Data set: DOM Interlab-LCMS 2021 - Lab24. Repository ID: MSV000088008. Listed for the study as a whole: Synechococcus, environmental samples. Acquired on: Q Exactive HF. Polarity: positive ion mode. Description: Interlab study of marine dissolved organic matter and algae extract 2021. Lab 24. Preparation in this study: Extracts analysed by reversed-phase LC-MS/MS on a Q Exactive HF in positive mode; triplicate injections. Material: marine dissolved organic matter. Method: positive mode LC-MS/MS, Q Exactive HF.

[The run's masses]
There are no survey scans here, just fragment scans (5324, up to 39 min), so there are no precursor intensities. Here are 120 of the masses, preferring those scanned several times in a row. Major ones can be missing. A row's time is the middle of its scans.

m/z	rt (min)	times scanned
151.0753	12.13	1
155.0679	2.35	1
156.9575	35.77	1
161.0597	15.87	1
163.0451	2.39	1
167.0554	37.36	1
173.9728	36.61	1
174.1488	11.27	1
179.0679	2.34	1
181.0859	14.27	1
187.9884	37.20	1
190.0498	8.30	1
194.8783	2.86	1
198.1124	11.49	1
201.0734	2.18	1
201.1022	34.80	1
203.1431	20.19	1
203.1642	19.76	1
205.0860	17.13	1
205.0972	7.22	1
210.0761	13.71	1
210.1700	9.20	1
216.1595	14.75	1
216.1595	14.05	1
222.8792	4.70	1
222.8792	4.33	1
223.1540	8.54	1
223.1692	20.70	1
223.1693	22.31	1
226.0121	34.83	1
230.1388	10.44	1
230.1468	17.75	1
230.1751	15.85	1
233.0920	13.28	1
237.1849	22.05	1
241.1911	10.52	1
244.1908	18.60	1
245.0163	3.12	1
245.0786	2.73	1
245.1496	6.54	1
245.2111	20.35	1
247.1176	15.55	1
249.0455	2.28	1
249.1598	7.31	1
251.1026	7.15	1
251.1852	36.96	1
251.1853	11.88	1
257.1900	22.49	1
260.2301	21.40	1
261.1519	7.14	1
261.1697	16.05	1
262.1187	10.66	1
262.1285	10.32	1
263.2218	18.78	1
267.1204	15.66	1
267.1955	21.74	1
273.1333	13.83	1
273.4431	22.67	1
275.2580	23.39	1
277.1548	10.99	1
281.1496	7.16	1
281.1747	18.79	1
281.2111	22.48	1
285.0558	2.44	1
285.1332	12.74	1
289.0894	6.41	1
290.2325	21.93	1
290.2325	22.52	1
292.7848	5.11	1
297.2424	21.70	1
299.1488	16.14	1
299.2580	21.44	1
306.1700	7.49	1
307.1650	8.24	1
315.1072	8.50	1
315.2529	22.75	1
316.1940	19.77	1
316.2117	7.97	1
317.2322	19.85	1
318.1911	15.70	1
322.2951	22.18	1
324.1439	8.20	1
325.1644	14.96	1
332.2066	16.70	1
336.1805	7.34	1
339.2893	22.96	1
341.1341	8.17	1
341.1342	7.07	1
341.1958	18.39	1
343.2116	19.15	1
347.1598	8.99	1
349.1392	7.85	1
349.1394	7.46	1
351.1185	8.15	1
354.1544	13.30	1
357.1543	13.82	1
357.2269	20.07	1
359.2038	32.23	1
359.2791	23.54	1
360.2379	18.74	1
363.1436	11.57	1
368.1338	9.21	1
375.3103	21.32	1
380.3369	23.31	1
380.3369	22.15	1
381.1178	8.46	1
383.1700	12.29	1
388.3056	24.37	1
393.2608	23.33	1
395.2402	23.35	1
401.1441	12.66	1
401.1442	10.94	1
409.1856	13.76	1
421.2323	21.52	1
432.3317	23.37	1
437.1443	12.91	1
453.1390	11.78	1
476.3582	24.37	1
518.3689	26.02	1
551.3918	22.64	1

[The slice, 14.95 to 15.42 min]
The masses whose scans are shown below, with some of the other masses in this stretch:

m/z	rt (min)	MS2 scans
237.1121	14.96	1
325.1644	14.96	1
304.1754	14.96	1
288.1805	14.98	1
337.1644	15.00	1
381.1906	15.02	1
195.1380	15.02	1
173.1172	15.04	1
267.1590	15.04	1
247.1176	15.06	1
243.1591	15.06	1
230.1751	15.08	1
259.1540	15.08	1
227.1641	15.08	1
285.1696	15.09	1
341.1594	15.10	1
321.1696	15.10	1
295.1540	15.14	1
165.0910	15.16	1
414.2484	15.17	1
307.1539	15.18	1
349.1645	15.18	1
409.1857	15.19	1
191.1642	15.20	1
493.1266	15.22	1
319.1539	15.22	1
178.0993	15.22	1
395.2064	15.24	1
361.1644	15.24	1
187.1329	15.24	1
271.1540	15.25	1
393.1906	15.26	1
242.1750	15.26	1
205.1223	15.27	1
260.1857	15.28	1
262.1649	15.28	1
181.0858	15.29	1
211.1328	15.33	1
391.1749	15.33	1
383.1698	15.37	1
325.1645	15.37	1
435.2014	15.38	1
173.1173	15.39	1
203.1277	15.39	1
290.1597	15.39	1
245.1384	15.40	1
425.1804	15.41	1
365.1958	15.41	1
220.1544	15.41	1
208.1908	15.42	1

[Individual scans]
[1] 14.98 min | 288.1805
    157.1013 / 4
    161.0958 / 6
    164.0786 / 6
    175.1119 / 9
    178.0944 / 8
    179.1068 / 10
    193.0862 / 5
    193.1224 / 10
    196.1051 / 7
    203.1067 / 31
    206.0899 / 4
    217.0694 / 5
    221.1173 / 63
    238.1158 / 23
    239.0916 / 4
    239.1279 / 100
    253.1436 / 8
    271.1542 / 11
Ion C14H26NO5+, likely [M+NH4]+ of C14H22O5; structure open.
Annotated peaks: m/z 161.0958 C11H13O+; m/z 175.1119 C12H15O+; m/z 179.1068 C11H15O2+; m/z 193.0862 C11H13O3+; m/z 193.1224 C12H17O2+; m/z 203.1067 C13H15O2+; m/z 221.1173 C13H17O3+; m/z 239.1279 C13H19O4+; m/z 253.1436 C14H21O4+; m/z 271.1542 C14H23O5+

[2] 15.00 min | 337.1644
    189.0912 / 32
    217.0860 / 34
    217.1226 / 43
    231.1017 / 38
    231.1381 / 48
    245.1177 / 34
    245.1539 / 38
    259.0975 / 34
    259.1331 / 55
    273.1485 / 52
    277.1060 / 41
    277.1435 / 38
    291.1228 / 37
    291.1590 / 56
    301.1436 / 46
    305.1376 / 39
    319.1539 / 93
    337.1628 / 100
Ion C18H25O6+, likely [M+H]+ of C18H24O6; structure open.
Annotated peaks: m/z 189.0912 C12H13O2+; m/z 217.0860 C13H13O3+; m/z 217.1226 C14H17O2+; m/z 231.1017 C14H15O3+; m/z 231.1381 C15H19O2+; m/z 245.1177 C15H17O3+; m/z 245.1539 C16H21O2+; m/z 259.0975 C15H15O4+; m/z 259.1331 C16H19O3+; m/z 273.1485 C17H21O3+; m/z 277.1435 C16H21O4+; m/z 291.1228 C16H19O5+; m/z 291.1590 C17H23O4+; m/z 301.1436 C18H21O4+; m/z 305.1376 C17H21O5+; m/z 319.1539 C18H23O5+; m/z 337.1628 precursor

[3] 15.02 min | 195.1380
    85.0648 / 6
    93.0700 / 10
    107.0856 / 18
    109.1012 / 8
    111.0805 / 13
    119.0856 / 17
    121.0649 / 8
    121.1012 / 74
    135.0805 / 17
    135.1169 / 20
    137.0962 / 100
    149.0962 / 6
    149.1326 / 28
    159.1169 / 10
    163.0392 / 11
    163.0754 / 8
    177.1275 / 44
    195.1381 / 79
Ion formula C12H19O2+; adduct and structure open.
Annotated peaks: m/z 85.0648 C5H9O+; m/z 93.0700 C7H9+; m/z 107.0856 C8H11+; m/z 109.1012 C8H13+; m/z 111.0805 C7H11O+; m/z 119.0856 C9H11+; m/z 121.0649 C8H9O+; m/z 121.1012 C9H13+; m/z 135.0805 C9H11O+; m/z 135.1169 C10H15+; m/z 137.0962 C9H13O+; m/z 149.0962 C10H13O+; m/z 149.1326 C11H17+; m/z 159.1169 C12H15+; m/z 177.1275 C12H17O+; m/z 195.1381 precursor

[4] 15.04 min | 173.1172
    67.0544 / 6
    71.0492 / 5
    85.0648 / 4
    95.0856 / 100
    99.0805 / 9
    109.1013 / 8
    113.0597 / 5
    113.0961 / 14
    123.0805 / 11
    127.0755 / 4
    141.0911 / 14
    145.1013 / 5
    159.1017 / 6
Ion formula C9H17O3+; adduct and structure open.
Annotated peaks: m/z 67.0544 C5H7+; m/z 71.0492 C4H7O+; m/z 85.0648 C5H9O+; m/z 95.0856 C7H11+; m/z 99.0805 C6H11O+; m/z 109.1013 C8H13+; m/z 113.0597 C6H9O2+; m/z 113.0961 C7H13O+; m/z 123.0805 C8H11O+; m/z 141.0911 C8H13O2+; m/z 159.1017 C8H15O3+

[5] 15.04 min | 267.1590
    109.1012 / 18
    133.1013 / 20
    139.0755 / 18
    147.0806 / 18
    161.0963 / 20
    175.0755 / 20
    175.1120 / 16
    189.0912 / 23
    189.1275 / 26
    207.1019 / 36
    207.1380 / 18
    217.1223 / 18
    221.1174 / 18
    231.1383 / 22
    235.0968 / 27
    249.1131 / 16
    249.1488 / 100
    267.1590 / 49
Ion formula C15H23O4+; adduct and structure open.
Annotated peaks: m/z 109.1012 C8H13+; m/z 133.1013 C10H13+; m/z 139.0755 C8H11O2+; m/z 147.0806 C10H11O+; m/z 161.0963 C11H13O+; m/z 175.1120 C12H15O+; m/z 189.0912 C12H13O2+; m/z 189.1275 C13H17O+; m/z 207.1019 C12H15O3+; m/z 207.1380 C13H19O2+; m/z 217.1223 C14H17O2+; m/z 221.1174 C13H17O3+; m/z 231.1383 C15H19O2+; m/z 249.1488 C15H21O3+; m/z 267.1590 precursor

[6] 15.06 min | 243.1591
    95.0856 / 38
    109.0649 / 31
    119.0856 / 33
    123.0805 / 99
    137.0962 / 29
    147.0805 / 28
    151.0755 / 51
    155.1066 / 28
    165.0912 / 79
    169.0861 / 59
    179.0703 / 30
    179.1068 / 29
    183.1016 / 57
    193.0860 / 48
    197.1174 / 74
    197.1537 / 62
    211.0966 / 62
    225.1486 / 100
Ion C13H23O4+, likely [M+H]+ of C13H22O4; structure open.
Annotated peaks: m/z 95.0856 C7H11+; m/z 109.0649 C7H9O+; m/z 119.0856 C9H11+; m/z 123.0805 C8H11O+; m/z 137.0962 C9H13O+; m/z 147.0805 C10H11O+; m/z 155.1066 C9H15O2+; m/z 165.0912 C10H13O2+; m/z 169.0861 C9H13O3+; m/z 179.1068 C11H15O2+; m/z 183.1016 C10H15O3+; m/z 197.1174 C11H17O3+; m/z 197.1537 C12H21O2+; m/z 225.1486 C13H21O3+

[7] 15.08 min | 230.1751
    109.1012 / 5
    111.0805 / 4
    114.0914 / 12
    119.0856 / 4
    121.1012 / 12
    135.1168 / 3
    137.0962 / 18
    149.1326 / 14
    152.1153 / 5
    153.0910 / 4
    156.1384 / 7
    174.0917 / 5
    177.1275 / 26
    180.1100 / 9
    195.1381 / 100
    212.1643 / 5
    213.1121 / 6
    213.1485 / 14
Ion formula C12H24NO3+; adduct and structure open. Likely class: Lactones.
Annotated peaks: m/z 109.1012 C8H13+; m/z 121.1012 C9H13+; m/z 137.0962 C9H13O+; m/z 149.1326 C11H17+; m/z 156.1384 C9H18NO+; m/z 177.1275 C12H17O+; m/z 195.1381 C12H19O2+; m/z 212.1643 C12H22NO2+; m/z 213.1485 C12H21O3+

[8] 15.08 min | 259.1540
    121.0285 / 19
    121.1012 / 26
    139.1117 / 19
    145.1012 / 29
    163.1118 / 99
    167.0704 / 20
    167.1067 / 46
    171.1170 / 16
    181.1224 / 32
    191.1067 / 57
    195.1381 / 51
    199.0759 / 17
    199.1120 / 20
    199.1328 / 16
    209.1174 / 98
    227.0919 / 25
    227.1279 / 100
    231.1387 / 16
Ion C13H23O5+, likely [M+H]+ of C13H22O5; structure open.
Annotated peaks: m/z 121.0285 C7H5O2+; m/z 121.1012 C9H13+; m/z 139.1117 C9H15O+; m/z 145.1012 C11H13+; m/z 163.1118 C11H15O+; m/z 167.1067 C10H15O2+; m/z 181.1224 C11H17O2+; m/z 191.1067 C12H15O2+; m/z 195.1381 C12H19O2+; m/z 199.1328 C11H19O3+; m/z 209.1174 C12H17O3+; m/z 227.1279 C12H19O4+

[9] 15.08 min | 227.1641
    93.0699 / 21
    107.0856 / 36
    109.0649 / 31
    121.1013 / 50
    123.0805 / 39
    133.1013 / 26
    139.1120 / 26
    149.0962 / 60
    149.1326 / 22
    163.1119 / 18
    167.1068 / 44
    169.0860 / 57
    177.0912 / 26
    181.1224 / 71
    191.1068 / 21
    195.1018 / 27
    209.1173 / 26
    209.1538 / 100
Ion formula C13H23O3+; adduct and structure open.
Annotated peaks: m/z 93.0699 C7H9+; m/z 107.0856 C8H11+; m/z 109.0649 C7H9O+; m/z 121.1013 C9H13+; m/z 123.0805 C8H11O+; m/z 133.1013 C10H13+; m/z 139.1120 C9H15O+; m/z 149.0962 C10H13O+; m/z 149.1326 C11H17+; m/z 163.1119 C11H15O+; m/z 167.1068 C10H15O2+; m/z 169.0860 C9H13O3+; m/z 181.1224 C11H17O2+; m/z 209.1538 C13H21O2+

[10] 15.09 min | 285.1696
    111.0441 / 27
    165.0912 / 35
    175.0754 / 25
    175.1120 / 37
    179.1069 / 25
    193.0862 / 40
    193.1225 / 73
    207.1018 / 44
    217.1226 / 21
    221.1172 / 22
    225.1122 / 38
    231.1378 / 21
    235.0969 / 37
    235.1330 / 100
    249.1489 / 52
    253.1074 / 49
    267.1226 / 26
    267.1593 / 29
Ion C15H25O5+, likely [M+H]+ of C15H24O5; structure open.
Annotated peaks: m/z 111.0441 C6H7O2+; m/z 165.0912 C10H13O2+; m/z 175.1120 C12H15O+; m/z 179.1069 C11H15O2+; m/z 193.1225 C12H17O2+; m/z 207.1018 C12H15O3+; m/z 217.1226 C14H17O2+; m/z 221.1172 C13H17O3+; m/z 225.1122 C12H17O4+; m/z 231.1378 C15H19O2+; m/z 235.1330 C14H19O3+; m/z 249.1489 C15H21O3+; m/z 267.1593 C15H23O4+

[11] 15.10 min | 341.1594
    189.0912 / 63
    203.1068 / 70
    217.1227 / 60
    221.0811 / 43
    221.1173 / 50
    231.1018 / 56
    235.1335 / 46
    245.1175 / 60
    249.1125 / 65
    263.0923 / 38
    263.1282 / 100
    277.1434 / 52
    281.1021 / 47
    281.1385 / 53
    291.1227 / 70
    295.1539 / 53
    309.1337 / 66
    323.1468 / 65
Ion C17H25O7+, likely [M+H]+ of C17H24O7; structure open.
Annotated peaks: m/z 189.0912 C12H13O2+; m/z 203.1068 C13H15O2+; m/z 217.1227 C14H17O2+; m/z 221.0811 C12H13O4+; m/z 221.1173 C13H17O3+; m/z 231.1018 C14H15O3+; m/z 235.1335 C14H19O3+; m/z 245.1175 C15H17O3+; m/z 249.1125 C14H17O4+; m/z 263.0923 C14H15O5+; m/z 263.1282 C15H19O4+; m/z 277.1434 C16H21O4+; m/z 281.1021 C14H17O6+; m/z 281.1385 C15H21O5+; m/z 291.1227 C16H19O5+; m/z 295.1539 C16H23O5+; m/z 309.1337 C16H21O6+

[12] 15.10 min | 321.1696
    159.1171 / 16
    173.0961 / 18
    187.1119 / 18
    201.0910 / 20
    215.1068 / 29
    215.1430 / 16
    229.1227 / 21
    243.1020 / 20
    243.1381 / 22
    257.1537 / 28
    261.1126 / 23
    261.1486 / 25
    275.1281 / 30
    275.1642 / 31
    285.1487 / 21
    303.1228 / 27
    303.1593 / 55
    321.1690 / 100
Ion formula C18H25O5+; adduct and structure open.
Annotated peaks: m/z 159.1171 C12H15+; m/z 173.0961 C12H13O+; m/z 187.1119 C13H15O+; m/z 201.0910 C13H13O2+; m/z 215.1068 C14H15O2+; m/z 215.1430 C15H19O+; m/z 229.1227 C15H17O2+; m/z 243.1020 C15H15O3+; m/z 243.1381 C16H19O2+; m/z 257.1537 C17H21O2+; m/z 261.1126 C15H17O4+; m/z 261.1486 C16H21O3+; m/z 275.1281 C16H19O4+; m/z 275.1642 C17H23O3+; m/z 285.1487 C18H21O3+; m/z 303.1593 C18H23O4+; m/z 321.1690 precursor

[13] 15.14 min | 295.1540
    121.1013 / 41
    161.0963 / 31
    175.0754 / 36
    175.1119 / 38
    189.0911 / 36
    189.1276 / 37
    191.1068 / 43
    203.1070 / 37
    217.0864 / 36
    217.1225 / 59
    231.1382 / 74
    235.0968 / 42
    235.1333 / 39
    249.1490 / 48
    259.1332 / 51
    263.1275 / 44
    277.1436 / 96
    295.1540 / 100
Ion formula C16H23O5+; adduct and structure open.
Annotated peaks: m/z 121.1013 C9H13+; m/z 161.0963 C11H13O+; m/z 175.0754 C11H11O2+; m/z 175.1119 C12H15O+; m/z 189.0911 C12H13O2+; m/z 189.1276 C13H17O+; m/z 191.1068 C12H15O2+; m/z 203.1070 C13H15O2+; m/z 217.0864 C13H13O3+; m/z 217.1225 C14H17O2+; m/z 231.1382 C15H19O2+; m/z 235.0968 C13H15O4+; m/z 235.1333 C14H19O3+; m/z 249.1490 C15H21O3+; m/z 259.1332 C16H19O3+; m/z 263.1275 C15H19O4+; m/z 277.1436 C16H21O4+; m/z 295.1540 precursor

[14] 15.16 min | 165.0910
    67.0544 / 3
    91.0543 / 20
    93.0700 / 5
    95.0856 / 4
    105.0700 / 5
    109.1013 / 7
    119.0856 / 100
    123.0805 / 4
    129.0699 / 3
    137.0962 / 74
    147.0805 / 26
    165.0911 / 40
Ion formula C10H13O2+; adduct and structure open.
Annotated peaks: m/z 91.0543 C7H7+; m/z 93.0700 C7H9+; m/z 95.0856 C7H11+; m/z 105.0700 C8H9+; m/z 109.1013 C8H13+; m/z 119.0856 C9H11+; m/z 123.0805 C8H11O+; m/z 137.0962 C9H13O+; m/z 147.0805 C10H11O+; m/z 165.0911 precursor

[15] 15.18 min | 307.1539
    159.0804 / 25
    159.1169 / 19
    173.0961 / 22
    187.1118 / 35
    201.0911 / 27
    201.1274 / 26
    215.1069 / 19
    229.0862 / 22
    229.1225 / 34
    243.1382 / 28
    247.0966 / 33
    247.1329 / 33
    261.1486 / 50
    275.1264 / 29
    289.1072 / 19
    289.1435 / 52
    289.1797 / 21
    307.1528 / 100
Ion formula C17H23O5+; adduct and structure open.
Annotated peaks: m/z 159.0804 C11H11O+; m/z 159.1169 C12H15+; m/z 173.0961 C12H13O+; m/z 187.1118 C13H15O+; m/z 201.0911 C13H13O2+; m/z 201.1274 C14H17O+; m/z 215.1069 C14H15O2+; m/z 229.0862 C14H13O3+; m/z 229.1225 C15H17O2+; m/z 243.1382 C16H19O2+; m/z 247.0966 C14H15O4+; m/z 247.1329 C15H19O3+; m/z 261.1486 C16H21O3+; m/z 289.1435 C17H21O4+; m/z 307.1528 precursor

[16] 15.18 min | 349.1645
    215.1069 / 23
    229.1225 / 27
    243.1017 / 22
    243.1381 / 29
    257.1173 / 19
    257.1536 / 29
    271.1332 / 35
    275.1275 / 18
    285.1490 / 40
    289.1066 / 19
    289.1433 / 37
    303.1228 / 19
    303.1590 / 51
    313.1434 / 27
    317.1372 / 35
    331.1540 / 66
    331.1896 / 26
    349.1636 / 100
Ion formula C19H25O6+; adduct and structure open.
Annotated peaks: m/z 215.1069 C14H15O2+; m/z 229.1225 C15H17O2+; m/z 243.1017 C15H15O3+; m/z 243.1381 C16H19O2+; m/z 257.1173 C16H17O3+; m/z 257.1536 C17H21O2+; m/z 271.1332 C17H19O3+; m/z 275.1275 C16H19O4+; m/z 285.1490 C18H21O3+; m/z 289.1066 C16H17O5+; m/z 289.1433 C17H21O4+; m/z 303.1228 C17H19O5+; m/z 303.1590 C18H23O4+; m/z 313.1434 C19H21O4+; m/z 331.1540 C19H23O5+; m/z 349.1636 precursor

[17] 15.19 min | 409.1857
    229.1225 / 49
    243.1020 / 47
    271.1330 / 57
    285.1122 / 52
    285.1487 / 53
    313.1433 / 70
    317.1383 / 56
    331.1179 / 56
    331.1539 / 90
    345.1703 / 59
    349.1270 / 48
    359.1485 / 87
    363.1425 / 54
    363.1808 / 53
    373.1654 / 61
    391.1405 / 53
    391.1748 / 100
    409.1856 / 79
Ion C21H29O8+, likely [M+H]+ of C21H28O8; structure open.
Annotated peaks: m/z 229.1225 C15H17O2+; m/z 243.1020 C15H15O3+; m/z 271.1330 C17H19O3+; m/z 285.1487 C18H21O3+; m/z 313.1433 C19H21O4+; m/z 317.1383 C18H21O5+; m/z 331.1179 C18H19O6+; m/z 331.1539 C19H23O5+; m/z 345.1703 C20H25O5+; m/z 359.1485 C20H23O6+; m/z 363.1808 C20H27O6+; m/z 373.1654 C21H25O6+; m/z 391.1748 C21H27O7+; m/z 409.1856 precursor

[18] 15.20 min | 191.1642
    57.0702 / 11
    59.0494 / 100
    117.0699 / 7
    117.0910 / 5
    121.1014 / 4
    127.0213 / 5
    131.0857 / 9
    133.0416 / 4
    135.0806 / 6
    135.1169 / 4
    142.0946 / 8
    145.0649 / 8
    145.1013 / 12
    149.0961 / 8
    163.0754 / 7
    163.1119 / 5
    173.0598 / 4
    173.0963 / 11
Ion C10H23O3+, likely [M+H]+ of C10H22O3; structure open. Likely class: Organooxygen compounds.
Annotated peaks: m/z 57.0702 C4H9+; m/z 59.0494 C3H7O+; m/z 117.0910 C6H13O2+; m/z 121.1014 C9H13+

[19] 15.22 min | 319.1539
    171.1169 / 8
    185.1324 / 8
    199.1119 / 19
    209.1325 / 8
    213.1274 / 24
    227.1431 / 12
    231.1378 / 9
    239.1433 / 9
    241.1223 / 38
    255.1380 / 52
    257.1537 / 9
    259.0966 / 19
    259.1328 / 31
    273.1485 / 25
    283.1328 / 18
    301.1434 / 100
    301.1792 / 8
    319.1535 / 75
Ion formula C18H23O5+; adduct and structure open.
Annotated peaks: m/z 171.1169 C13H15+; m/z 185.1324 C14H17+; m/z 199.1119 C14H15O+; m/z 209.1325 C16H17+; m/z 213.1274 C15H17O+; m/z 227.1431 C16H19O+; m/z 231.1378 C15H19O2+; m/z 239.1433 C17H19O+; m/z 241.1223 C16H17O2+; m/z 255.1380 C17H19O2+; m/z 257.1537 C17H21O2+; m/z 259.0966 C15H15O4+; m/z 259.1328 C16H19O3+; m/z 273.1485 C17H21O3+; m/z 283.1328 C18H19O3+; m/z 301.1434 C18H21O4+; m/z 319.1535 precursor

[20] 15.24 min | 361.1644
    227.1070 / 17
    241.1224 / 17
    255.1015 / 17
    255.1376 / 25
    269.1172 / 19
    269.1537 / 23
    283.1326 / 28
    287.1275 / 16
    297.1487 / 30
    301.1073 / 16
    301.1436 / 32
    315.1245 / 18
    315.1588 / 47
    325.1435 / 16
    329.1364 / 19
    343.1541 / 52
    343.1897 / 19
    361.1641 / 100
Ion formula C20H25O6+; adduct and structure open.
Annotated peaks: m/z 227.1070 C15H15O2+; m/z 241.1224 C16H17O2+; m/z 255.1015 C16H15O3+; m/z 255.1376 C17H19O2+; m/z 269.1172 C17H17O3+; m/z 269.1537 C18H21O2+; m/z 283.1326 C18H19O3+; m/z 287.1275 C17H19O4+; m/z 297.1487 C19H21O3+; m/z 301.1073 C17H17O5+; m/z 301.1436 C18H21O4+; m/z 315.1588 C19H23O4+; m/z 325.1435 C20H21O4+; m/z 343.1541 C20H23O5+; m/z 361.1641 precursor

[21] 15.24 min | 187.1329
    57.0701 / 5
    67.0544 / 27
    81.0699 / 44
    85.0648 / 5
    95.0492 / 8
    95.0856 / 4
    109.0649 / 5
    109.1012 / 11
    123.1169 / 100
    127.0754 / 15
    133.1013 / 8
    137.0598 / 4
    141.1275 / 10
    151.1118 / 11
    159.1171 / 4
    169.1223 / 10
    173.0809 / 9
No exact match. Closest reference: 3-hydroxy-8-undecenoic acid, CCC=CCCCCC(O)CC(=O)O ([M+H]+ 201.1485), shifted by -14.0157 (-CH2). 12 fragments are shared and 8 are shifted. Ion C10H19O3+, neutral C10H18O3. The link is tentative.
Annotated peaks: m/z 57.0701 C4H9+; m/z 67.0544 C5H7+; m/z 81.0699 C6H9+; m/z 85.0648 C5H9O+; m/z 95.0492 C6H7O+; m/z 95.0856 C7H11+; m/z 109.0649 C7H9O+; m/z 109.1012 C8H13+; m/z 123.1169 C9H15+; m/z 127.0754 C7H11O2+; m/z 133.1013 C10H13+; m/z 141.1275 C9H17O+; m/z 151.1118 C10H15O+; m/z 169.1223 C10H17O2+

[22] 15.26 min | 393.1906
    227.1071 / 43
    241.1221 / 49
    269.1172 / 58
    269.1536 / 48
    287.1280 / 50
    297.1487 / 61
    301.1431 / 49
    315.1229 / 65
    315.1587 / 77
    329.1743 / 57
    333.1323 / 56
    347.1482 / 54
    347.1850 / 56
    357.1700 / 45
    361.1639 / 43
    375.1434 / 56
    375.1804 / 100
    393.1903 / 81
Ion C21H29O7+, likely [M+H]+ of C21H28O7; structure open.
Annotated peaks: m/z 227.1071 C15H15O2+; m/z 241.1221 C16H17O2+; m/z 269.1536 C18H21O2+; m/z 287.1280 C17H19O4+; m/z 297.1487 C19H21O3+; m/z 301.1431 C18H21O4+; m/z 315.1229 C18H19O5+; m/z 315.1587 C19H23O4+; m/z 329.1743 C20H25O4+; m/z 347.1482 C19H23O6+; m/z 347.1850 C20H27O5+; m/z 357.1700 C21H25O5+; m/z 361.1639 C20H25O6+; m/z 375.1804 C21H27O6+; m/z 393.1903 precursor

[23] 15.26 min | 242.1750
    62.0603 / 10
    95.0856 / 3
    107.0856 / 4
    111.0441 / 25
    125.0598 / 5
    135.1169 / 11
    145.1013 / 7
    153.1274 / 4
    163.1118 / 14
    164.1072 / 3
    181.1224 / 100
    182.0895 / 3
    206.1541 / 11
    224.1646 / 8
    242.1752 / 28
Ion formula C13H24NO3+; adduct and structure open.
Annotated peaks: m/z 62.0603 C2H8NO+; m/z 111.0441 C6H7O2+; m/z 125.0598 C7H9O2+; m/z 135.1169 C10H15+; m/z 145.1013 C11H13+; m/z 153.1274 C10H17O+; m/z 163.1118 C11H15O+; m/z 181.1224 C11H17O2+; m/z 206.1541 C13H20NO+; m/z 224.1646 C13H22NO2+; m/z 242.1752 precursor

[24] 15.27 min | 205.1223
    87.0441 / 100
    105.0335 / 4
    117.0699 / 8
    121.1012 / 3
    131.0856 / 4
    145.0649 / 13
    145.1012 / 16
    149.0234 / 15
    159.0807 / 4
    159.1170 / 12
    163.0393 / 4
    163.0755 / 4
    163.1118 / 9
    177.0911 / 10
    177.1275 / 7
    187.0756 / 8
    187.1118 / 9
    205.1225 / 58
Ion formula C13H17O2+; adduct and structure open.
Annotated peaks: m/z 87.0441 C4H7O2+; m/z 117.0699 C9H9+; m/z 131.0856 C10H11+; m/z 145.0649 C10H9O+; m/z 145.1012 C11H13+; m/z 159.0807 C11H11O+; m/z 159.1170 C12H15+; m/z 163.0755 C10H11O2+; m/z 163.1118 C11H15O+; m/z 177.0911 C11H13O2+; m/z 177.1275 C12H17O+; m/z 187.1118 C13H15O+; m/z 205.1225 precursor

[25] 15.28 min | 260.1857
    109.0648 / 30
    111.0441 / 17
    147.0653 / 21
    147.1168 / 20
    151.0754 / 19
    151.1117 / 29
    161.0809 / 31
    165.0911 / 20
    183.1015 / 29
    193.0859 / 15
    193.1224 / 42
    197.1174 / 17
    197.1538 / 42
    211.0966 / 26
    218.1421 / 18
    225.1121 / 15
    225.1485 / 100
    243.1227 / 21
Ion C13H26NO4+, likely [M+NH4]+ of C13H22O4; structure open.
Annotated peaks: m/z 109.0648 C7H9O+; m/z 111.0441 C6H7O2+; m/z 147.0653 C6H11O4+; m/z 147.1168 C11H15+; m/z 151.1117 C10H15O+; m/z 161.0809 C7H13O4+; m/z 165.0911 C10H13O2+; m/z 183.1015 C10H15O3+; m/z 193.1224 C12H17O2+; m/z 197.1174 C11H17O3+; m/z 197.1538 C12H21O2+; m/z 225.1485 C13H21O3+

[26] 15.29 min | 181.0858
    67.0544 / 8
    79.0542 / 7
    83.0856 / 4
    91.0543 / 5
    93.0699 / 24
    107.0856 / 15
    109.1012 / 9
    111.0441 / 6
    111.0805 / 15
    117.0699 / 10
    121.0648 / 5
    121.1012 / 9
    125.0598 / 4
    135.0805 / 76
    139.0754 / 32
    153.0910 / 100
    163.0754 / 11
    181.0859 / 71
Ion formula C10H13O3+; adduct and structure open.
Annotated peaks: m/z 67.0544 C5H7+; m/z 79.0542 C6H7+; m/z 83.0856 C6H11+; m/z 91.0543 C7H7+; m/z 93.0699 C7H9+; m/z 107.0856 C8H11+; m/z 109.1012 C8H13+; m/z 111.0441 C6H7O2+; m/z 111.0805 C7H11O+; m/z 117.0699 C9H9+; m/z 121.0648 C8H9O+; m/z 125.0598 C7H9O2+; m/z 135.0805 C9H11O+; m/z 139.0754 C8H11O2+; m/z 153.0910 C9H13O2+; m/z 163.0754 C10H11O2+; m/z 181.0859 precursor

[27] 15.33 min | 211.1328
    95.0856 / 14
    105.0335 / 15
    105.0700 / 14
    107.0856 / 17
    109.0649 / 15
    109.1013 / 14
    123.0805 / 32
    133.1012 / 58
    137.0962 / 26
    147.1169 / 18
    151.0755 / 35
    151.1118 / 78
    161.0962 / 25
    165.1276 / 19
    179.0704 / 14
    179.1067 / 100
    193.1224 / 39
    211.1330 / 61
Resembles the [M+H]+ spectrum of Methyl jasmonate (CCC=CCC1C(=O)CCC1CC(=O)OC, m/z 225.1485); the precursor differs by -CH2. (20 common, 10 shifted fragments) That gives C12H18O3 ([M+H]+). Reads as one CH2 fewer (demethylated form or lower homolog). The link is tentative.
Annotated peaks: m/z 95.0856 C7H11+; m/z 105.0700 C8H9+; m/z 107.0856 C8H11+; m/z 109.0649 C7H9O+; m/z 109.1013 C8H13+; m/z 123.0805 C8H11O+; m/z 133.1012 C10H13+; m/z 137.0962 C9H13O+; m/z 147.1169 C11H15+; m/z 151.0755 C9H11O2+; m/z 151.1118 C10H15O+; m/z 161.0962 C11H13O+; m/z 165.1276 C11H17O+; m/z 179.1067 C11H15O2+; m/z 193.1224 C12H17O2+; m/z 211.1330 precursor

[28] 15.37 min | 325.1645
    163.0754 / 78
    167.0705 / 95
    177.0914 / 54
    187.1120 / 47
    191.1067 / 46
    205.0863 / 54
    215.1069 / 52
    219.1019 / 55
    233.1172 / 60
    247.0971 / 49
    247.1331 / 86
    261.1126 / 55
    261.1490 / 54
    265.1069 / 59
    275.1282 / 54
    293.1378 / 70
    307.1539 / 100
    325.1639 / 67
Ion formula C17H25O6+; adduct and structure open.
Annotated peaks: m/z 163.0754 C10H11O2+; m/z 167.0705 C9H11O3+; m/z 177.0914 C11H13O2+; m/z 187.1120 C13H15O+; m/z 191.1067 C12H15O2+; m/z 205.0863 C12H13O3+; m/z 215.1069 C14H15O2+; m/z 219.1019 C13H15O3+; m/z 233.1172 C14H17O3+; m/z 247.0971 C14H15O4+; m/z 247.1331 C15H19O3+; m/z 261.1126 C15H17O4+; m/z 261.1490 C16H21O3+; m/z 265.1069 C14H17O5+; m/z 275.1282 C16H19O4+; m/z 293.1378 C16H21O5+; m/z 307.1539 C17H23O5+; m/z 325.1639 precursor

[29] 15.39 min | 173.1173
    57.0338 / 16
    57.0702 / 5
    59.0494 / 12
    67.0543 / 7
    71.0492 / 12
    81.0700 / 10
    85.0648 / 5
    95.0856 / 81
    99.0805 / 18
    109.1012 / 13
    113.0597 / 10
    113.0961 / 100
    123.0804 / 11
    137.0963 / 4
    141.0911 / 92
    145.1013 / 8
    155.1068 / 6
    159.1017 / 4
Ion C9H17O3+, likely [M+H]+ of C9H16O3; structure open.
Annotated peaks: m/z 57.0338 C3H5O+; m/z 57.0702 C4H9+; m/z 59.0494 C3H7O+; m/z 67.0543 C5H7+; m/z 71.0492 C4H7O+; m/z 81.0700 C6H9+; m/z 85.0648 C5H9O+; m/z 95.0856 C7H11+; m/z 99.0805 C6H11O+; m/z 109.1012 C8H13+; m/z 113.0597 C6H9O2+; m/z 113.0961 C7H13O+; m/z 123.0804 C8H11O+; m/z 137.0963 C9H13O+; m/z 141.0911 C8H13O2+; m/z 155.1068 C9H15O2+; m/z 159.1017 C8H15O3+

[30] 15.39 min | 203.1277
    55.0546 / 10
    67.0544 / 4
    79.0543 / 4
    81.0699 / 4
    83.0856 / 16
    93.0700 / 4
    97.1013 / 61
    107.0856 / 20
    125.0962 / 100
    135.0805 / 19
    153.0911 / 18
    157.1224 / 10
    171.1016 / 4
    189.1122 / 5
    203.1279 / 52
Ion formula C10H19O4+; adduct and structure open.
Annotated peaks: m/z 55.0546 C4H7+; m/z 67.0544 C5H7+; m/z 83.0856 C6H11+; m/z 93.0700 C7H9+; m/z 97.1013 C7H13+; m/z 107.0856 C8H11+; m/z 125.0962 C8H13O+; m/z 135.0805 C9H11O+; m/z 153.0911 C9H13O2+; m/z 157.1224 C9H17O2+; m/z 171.1016 C9H15O3+; m/z 189.1122 C9H17O4+; m/z 203.1279 precursor

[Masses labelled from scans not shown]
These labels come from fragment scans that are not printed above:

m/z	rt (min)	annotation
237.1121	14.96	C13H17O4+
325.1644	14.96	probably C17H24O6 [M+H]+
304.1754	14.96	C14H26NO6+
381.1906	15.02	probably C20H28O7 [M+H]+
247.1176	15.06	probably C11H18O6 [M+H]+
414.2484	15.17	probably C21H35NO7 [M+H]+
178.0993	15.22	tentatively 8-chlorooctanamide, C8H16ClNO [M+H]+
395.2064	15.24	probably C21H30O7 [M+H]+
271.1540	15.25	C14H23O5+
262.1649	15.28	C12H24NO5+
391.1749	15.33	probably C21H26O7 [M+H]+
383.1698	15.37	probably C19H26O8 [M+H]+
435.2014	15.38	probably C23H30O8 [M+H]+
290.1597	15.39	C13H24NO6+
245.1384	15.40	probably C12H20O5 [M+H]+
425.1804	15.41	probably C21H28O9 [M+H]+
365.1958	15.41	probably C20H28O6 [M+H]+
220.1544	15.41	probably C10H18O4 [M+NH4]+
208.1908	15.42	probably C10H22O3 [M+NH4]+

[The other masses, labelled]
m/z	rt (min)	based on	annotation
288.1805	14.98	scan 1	probably C14H22O5 [M+NH4]+
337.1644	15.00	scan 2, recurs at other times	probably C18H24O6 [M+H]+ (perhaps background, or a peak's tail)
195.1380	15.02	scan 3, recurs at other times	C12H19O2+ (perhaps background, or a peak's tail)
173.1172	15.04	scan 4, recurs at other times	C9H17O3+ (perhaps background, or a peak's tail)
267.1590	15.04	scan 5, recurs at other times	C15H23O4+ (perhaps background, or a peak's tail)
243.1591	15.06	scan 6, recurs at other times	probably C13H22O4 [M+H]+ (perhaps background, or a peak's tail)
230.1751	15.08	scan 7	C12H24NO3+
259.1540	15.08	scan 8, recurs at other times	probably C13H22O5 [M+H]+ (perhaps background, or a peak's tail)
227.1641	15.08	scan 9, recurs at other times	C13H23O3+ (perhaps background, or a peak's tail)
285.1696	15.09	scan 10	probably C15H24O5 [M+H]+
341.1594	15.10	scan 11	probably C17H24O7 [M+H]+
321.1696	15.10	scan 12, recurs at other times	C18H25O5+ (perhaps background, or a peak's tail)
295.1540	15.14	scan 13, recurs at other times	C16H23O5+ (perhaps background, or a peak's tail)
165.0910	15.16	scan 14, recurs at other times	C10H13O2+ (perhaps background, or a peak's tail)
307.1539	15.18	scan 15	C17H23O5+
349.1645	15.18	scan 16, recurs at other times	C19H25O6+ (perhaps background, or a peak's tail)
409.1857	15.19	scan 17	probably C21H28O8 [M+H]+
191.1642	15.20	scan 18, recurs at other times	probably C10H22O3 [M+H]+ (perhaps background, or a peak's tail)
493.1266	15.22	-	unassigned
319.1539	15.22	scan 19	C18H23O5+
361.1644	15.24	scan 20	C20H25O6+
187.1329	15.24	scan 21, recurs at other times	probably C10H18O3 [M+H]+ (perhaps background, or a peak's tail)
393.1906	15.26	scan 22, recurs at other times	probably C21H28O7 [M+H]+ (perhaps background, or a peak's tail)
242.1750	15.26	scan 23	C13H24NO3+
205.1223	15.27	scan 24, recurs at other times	C13H17O2+ (perhaps background, or a peak's tail)
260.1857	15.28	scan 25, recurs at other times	probably C13H22O4 [M+NH4]+ (perhaps background, or a peak's tail)
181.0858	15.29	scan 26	C10H13O3+
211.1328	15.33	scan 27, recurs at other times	probably C12H18O3 [M+H]+ (perhaps background, or a peak's tail)
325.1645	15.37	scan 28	C17H25O6+
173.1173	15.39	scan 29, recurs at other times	probably C9H16O3 [M+H]+ (perhaps background, or a peak's tail)
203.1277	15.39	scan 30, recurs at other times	C10H19O4+ (perhaps background, or a peak's tail)